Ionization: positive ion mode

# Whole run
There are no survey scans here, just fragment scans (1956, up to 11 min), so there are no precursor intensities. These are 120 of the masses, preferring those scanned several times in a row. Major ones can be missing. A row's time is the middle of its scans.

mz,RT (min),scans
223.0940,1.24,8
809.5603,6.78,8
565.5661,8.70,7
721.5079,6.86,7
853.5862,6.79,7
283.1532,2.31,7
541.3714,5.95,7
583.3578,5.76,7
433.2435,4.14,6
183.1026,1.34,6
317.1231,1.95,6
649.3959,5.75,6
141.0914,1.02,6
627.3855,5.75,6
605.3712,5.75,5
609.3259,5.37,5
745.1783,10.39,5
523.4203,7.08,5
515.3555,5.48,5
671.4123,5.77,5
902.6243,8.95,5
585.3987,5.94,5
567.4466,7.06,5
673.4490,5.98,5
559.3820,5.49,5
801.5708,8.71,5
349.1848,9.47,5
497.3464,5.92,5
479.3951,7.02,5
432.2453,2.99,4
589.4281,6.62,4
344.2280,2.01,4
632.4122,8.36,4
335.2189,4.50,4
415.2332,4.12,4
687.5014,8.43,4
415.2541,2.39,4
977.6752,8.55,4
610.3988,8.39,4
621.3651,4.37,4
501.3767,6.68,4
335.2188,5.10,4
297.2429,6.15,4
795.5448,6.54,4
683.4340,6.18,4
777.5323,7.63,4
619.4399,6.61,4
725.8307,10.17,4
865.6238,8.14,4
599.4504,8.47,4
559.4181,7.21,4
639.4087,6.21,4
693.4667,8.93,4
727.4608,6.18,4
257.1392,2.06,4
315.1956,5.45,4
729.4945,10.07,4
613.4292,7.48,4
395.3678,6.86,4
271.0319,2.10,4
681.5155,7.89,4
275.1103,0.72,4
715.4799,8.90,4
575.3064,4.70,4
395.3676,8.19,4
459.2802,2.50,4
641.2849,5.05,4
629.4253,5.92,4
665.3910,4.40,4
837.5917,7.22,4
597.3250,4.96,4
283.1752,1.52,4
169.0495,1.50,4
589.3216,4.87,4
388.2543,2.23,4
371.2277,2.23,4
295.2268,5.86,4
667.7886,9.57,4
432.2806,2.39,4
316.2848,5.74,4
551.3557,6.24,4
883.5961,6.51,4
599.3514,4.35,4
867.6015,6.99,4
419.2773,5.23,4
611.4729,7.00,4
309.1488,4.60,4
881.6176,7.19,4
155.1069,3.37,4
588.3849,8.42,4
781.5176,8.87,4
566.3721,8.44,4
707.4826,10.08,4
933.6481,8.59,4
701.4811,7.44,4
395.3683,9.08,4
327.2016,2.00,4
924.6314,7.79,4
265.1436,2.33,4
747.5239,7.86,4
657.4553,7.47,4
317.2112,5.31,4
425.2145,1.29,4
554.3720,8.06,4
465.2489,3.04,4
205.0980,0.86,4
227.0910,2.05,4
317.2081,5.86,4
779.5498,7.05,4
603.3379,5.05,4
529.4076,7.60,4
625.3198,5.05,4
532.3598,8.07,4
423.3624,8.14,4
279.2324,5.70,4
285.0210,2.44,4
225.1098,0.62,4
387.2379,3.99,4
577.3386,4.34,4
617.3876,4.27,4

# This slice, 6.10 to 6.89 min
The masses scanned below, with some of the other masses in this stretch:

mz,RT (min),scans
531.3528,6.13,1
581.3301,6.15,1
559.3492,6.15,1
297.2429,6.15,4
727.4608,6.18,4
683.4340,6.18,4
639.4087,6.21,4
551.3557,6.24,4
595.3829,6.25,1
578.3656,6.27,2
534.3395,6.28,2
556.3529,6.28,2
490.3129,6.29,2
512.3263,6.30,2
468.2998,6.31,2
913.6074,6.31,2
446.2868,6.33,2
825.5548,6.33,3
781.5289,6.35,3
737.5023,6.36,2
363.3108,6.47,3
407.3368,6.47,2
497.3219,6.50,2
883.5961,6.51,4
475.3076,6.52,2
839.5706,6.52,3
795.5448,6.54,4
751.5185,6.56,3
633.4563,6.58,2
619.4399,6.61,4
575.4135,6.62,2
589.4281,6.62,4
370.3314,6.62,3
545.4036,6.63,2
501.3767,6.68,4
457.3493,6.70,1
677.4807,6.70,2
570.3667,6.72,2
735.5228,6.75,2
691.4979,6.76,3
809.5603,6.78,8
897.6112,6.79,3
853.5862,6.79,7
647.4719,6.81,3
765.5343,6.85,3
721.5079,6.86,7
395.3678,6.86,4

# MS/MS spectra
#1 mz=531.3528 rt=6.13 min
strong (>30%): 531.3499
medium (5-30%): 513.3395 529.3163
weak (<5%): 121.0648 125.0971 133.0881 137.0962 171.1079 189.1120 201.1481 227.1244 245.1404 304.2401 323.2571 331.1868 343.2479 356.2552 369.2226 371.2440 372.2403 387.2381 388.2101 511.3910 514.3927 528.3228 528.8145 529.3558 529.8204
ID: Small ions: 137.0962 C9H13O+, 121.0648 C8H9O+.

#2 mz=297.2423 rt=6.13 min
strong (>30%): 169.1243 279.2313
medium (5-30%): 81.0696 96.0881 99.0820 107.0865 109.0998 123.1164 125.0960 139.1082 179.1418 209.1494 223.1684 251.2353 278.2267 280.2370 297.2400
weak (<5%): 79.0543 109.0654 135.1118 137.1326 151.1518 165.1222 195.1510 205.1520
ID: Composition C18H33O3+; not identified further. A better scan would help confirm this.
Assigned peaks: m/z 297.2400 C18H33O3+ (precursor) | m/z 279.2313 C18H31O2+ (H2O lost) | m/z 251.2353 C17H31O+ (CH2O2 lost) | m/z 223.1684 C14H23O2+ (C4H10O lost) | m/z 179.1418 C12H19O+ | m/z 137.1326 C10H17+ | m/z 125.0960 C8H13O+ | m/z 123.1164 C9H15+ | m/z 109.0654 C7H9O+ | m/z 81.0696 C6H9+ | m/z 79.0543 C6H7+

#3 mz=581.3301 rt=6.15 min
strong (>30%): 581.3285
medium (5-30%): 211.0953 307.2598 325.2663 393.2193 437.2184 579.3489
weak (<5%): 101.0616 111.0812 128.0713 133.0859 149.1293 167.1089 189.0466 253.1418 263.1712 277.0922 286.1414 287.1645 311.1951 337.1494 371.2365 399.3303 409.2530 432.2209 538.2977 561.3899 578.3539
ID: Composition C29H50NaO10+; not identified further. A better scan would help confirm this.

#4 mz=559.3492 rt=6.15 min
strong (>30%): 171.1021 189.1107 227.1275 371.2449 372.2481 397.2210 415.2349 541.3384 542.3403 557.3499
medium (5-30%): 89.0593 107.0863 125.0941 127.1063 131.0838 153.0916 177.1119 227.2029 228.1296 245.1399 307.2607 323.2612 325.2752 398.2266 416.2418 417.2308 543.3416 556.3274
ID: Best ion formula, uncertain: C29H51O10+.

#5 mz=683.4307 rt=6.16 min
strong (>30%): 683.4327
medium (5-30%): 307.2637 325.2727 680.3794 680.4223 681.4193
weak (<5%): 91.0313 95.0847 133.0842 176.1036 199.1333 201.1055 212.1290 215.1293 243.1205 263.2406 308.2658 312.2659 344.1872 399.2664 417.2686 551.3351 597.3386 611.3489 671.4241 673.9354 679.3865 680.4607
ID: Small ions: 95.0847 C7H11+.

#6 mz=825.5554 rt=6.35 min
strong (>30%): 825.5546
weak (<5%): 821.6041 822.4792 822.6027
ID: Best ion formula, uncertain: C40H82NaO15+. This ion alone may not settle the call.

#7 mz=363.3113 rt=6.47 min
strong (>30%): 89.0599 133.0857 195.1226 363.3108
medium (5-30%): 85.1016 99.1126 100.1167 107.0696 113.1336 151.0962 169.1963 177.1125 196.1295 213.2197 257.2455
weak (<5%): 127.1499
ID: [M+H]+ of C20H42O5; a weak lead is 3,6,9,12-Tetraoxatetracosan-1-ol, CCCCCCCCCCCCOCCOCCOCCOCCO or something close to it.
Candidates for C20H42O5 [M+H]+, with the chance of each: 3,6,9,12-Tetraoxatetracosan-1-ol, CCCCCCCCCCCCOCCOCCOCCOCCO (0.40) | not listed (0.60)
Assigned peaks: m/z 363.3108 C20H43O5+ (precursor) | m/z 195.1226 C8H19O5+ | m/z 151.0962 C6H15O4+ | m/z 107.0696 C4H11O3+ | m/z 85.1016 C6H13+

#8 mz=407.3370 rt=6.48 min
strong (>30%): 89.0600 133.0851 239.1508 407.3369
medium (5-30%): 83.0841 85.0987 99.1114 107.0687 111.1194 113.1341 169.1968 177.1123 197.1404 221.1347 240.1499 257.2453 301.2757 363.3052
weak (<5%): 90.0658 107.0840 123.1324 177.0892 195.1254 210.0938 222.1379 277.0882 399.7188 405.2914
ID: [M+H]+ of C22H46O6; a weak lead is Laureth-5, CCCCCCCCCCCCOCCOCCOCCOCCOCCO or something close to it. Class: Organooxygen compounds. A better scan would help confirm this.

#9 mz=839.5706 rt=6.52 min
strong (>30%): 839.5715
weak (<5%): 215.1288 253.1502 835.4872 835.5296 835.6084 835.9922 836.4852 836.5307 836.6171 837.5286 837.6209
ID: Best ion formula, uncertain: C41H84NaO15+. This ion alone may not settle the call.

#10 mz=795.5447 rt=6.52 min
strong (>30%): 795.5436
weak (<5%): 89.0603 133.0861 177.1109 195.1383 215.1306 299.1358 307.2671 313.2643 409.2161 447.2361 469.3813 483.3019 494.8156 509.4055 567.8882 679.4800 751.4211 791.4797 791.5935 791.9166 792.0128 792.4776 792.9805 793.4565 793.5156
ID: Best ion formula, uncertain: C39H80NaO14+. This ion alone may not settle the call.

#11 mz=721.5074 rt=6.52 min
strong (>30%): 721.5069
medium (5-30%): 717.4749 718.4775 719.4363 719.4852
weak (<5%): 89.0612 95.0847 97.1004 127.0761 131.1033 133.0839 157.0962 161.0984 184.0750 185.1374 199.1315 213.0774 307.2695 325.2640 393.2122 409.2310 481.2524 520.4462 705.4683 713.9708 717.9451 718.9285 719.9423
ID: Small ions: 97.1004 C7H13+, 95.0847 C7H11+.

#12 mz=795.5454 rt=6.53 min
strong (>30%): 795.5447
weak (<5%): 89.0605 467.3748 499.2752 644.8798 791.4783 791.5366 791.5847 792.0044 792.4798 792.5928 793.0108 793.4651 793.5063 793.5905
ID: Best ion formula, uncertain: C39H80NaO14+. This ion alone may not settle the call.

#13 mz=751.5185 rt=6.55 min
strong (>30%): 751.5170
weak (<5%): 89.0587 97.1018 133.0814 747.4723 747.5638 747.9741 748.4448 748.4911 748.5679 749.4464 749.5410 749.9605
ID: Composition C37H76NaO13+; not identified further. This ion alone may not settle the call.

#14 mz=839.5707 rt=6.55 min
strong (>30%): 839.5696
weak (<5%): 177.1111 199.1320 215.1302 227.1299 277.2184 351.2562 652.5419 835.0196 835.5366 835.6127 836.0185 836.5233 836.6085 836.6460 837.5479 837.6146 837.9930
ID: Best ion formula, uncertain: C41H84NaO15+. This ion alone may not settle the call.

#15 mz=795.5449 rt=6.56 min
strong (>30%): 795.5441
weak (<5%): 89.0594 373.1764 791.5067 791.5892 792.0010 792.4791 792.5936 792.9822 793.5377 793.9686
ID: Best ion formula, uncertain: C39H80NaO14+. This ion alone may not settle the call.

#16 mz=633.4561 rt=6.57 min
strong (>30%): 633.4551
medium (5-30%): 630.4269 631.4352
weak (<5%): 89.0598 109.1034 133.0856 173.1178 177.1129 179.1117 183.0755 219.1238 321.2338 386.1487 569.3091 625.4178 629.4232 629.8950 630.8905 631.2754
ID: Small ions: 133.0856 C6H13O3+, 89.0598 C4H9O2+.

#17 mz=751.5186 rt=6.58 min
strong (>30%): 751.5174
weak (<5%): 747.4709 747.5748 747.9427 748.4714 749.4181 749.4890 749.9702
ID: Best ion formula, uncertain: C37H76NaO13+. This ion alone may not settle the call.

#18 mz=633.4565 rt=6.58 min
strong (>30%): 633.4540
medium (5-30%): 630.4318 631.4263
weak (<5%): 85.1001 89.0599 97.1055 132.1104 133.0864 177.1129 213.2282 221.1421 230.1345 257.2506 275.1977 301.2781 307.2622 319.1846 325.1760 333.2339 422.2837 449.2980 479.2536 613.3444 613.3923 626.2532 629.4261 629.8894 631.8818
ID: Small ions: 133.0864 C6H13O3+, 89.0599 C4H9O2+.

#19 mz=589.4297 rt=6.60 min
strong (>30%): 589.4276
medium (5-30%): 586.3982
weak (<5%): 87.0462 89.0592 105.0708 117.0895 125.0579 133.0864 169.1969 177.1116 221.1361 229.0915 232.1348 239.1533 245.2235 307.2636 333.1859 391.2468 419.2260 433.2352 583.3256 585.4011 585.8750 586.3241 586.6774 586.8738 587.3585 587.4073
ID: Best ion formula, uncertain: C30H62NaO9+. A better scan would help confirm this.

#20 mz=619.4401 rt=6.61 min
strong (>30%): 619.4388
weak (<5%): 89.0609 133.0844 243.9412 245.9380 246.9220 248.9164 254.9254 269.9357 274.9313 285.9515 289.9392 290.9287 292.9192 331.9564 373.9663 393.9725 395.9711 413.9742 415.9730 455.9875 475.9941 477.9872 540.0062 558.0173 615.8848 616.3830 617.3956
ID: Composition C31H64NaO10+; not identified further. This ion alone may not settle the call.

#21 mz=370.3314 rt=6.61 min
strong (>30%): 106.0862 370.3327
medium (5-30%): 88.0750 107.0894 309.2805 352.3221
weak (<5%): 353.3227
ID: Composition C22H44NO3+; not identified further. A better scan would help confirm this.
Assigned peaks: m/z 370.3327 C22H44NO3+ (precursor) | m/z 106.0862 C4H12NO2+ | m/z 88.0750 C4H10NO+

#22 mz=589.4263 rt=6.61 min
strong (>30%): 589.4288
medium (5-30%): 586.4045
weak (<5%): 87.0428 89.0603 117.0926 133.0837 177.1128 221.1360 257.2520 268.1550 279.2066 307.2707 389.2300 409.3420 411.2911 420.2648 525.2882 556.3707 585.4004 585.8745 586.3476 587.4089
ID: Best ion formula, uncertain: C30H62NaO9+. A better scan would help confirm this.

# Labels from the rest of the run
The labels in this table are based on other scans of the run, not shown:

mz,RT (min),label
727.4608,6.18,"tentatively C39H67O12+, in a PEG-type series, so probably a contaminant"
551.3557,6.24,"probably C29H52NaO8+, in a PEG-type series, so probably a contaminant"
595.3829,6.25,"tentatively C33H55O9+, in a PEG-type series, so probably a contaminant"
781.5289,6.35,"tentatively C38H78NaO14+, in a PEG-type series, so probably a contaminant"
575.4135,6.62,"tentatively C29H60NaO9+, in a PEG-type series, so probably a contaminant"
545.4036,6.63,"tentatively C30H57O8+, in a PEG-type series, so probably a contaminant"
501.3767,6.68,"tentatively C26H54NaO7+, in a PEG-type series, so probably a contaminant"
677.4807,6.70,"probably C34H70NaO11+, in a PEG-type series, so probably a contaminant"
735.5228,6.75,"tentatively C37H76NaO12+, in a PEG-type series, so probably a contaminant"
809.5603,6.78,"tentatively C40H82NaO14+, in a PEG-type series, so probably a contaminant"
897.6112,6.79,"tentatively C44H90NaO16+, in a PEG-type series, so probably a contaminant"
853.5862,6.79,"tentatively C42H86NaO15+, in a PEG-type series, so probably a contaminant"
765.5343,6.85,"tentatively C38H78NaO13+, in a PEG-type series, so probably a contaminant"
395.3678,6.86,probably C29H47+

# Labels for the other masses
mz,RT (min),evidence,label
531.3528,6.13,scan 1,not assigned
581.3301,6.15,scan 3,probably C29H50NaO10+
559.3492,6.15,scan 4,tentatively C29H51O10+
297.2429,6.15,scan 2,probably C18H33O3+
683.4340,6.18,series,"probably a PEG-type polymer or detergent, in a series with steps of C2H4O"
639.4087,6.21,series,"probably a PEG-type polymer or detergent, in a series with steps of C2H4O"
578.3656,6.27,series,"probably a PEG-type polymer or detergent, in a series with steps of C2H4O"
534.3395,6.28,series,"probably a PEG-type polymer or detergent, in a series with steps of C2H4O"
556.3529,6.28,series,"probably a PEG-type polymer or detergent, in a series with steps of C2H4O"
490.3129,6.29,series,"probably a PEG-type polymer or detergent, in a series with steps of C2H4O"
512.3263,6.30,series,"probably a PEG-type polymer or detergent, in a series with steps of C2H4O"
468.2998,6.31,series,"probably a PEG-type polymer or detergent, in a series with steps of C2H4O"
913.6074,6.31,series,"probably a PEG-type polymer or detergent, in a series with steps of C2H4O"
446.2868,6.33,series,"probably a PEG-type polymer or detergent, in a series with steps of C2H4O"
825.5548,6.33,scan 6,"tentatively C40H82NaO15+, in a PEG-type series, so probably a contaminant"
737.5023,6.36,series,"probably a PEG-type polymer or detergent, in a series with steps of C2H4O"
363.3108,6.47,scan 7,"tentatively 3,6,9,12-Tetraoxatetracosan-1-ol or an isomer, C20H42O5 [M+H]+, usually a lab contaminant"
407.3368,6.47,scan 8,"tentatively Laureth-5 or an isomer, C22H46O6 [M+H]+, usually a lab contaminant"
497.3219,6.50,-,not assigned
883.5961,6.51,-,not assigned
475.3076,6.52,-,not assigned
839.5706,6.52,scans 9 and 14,tentatively C41H84NaO15+
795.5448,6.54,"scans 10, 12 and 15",tentatively C39H80NaO14+
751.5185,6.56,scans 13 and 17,probably C37H76NaO13+
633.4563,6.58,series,"probably a PEG-type polymer or detergent, in a series with steps of C2H4O"
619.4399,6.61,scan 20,"probably C31H64NaO10+, in a PEG-type series, so probably a contaminant"
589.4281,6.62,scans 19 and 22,"tentatively C30H62NaO9+, in a PEG-type series, so probably a contaminant"
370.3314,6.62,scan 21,probably C22H44NO3+
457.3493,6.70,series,"probably a PEG-type polymer or detergent, in a series with steps of C2H4O"
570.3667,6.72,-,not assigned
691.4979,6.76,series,"probably a PEG-type polymer or detergent, in a series with steps of C2H4O"
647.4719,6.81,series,"probably a PEG-type polymer or detergent, in a series with steps of C2H4O"
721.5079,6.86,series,"probably a PEG-type polymer or detergent, in a series with steps of C2H4O"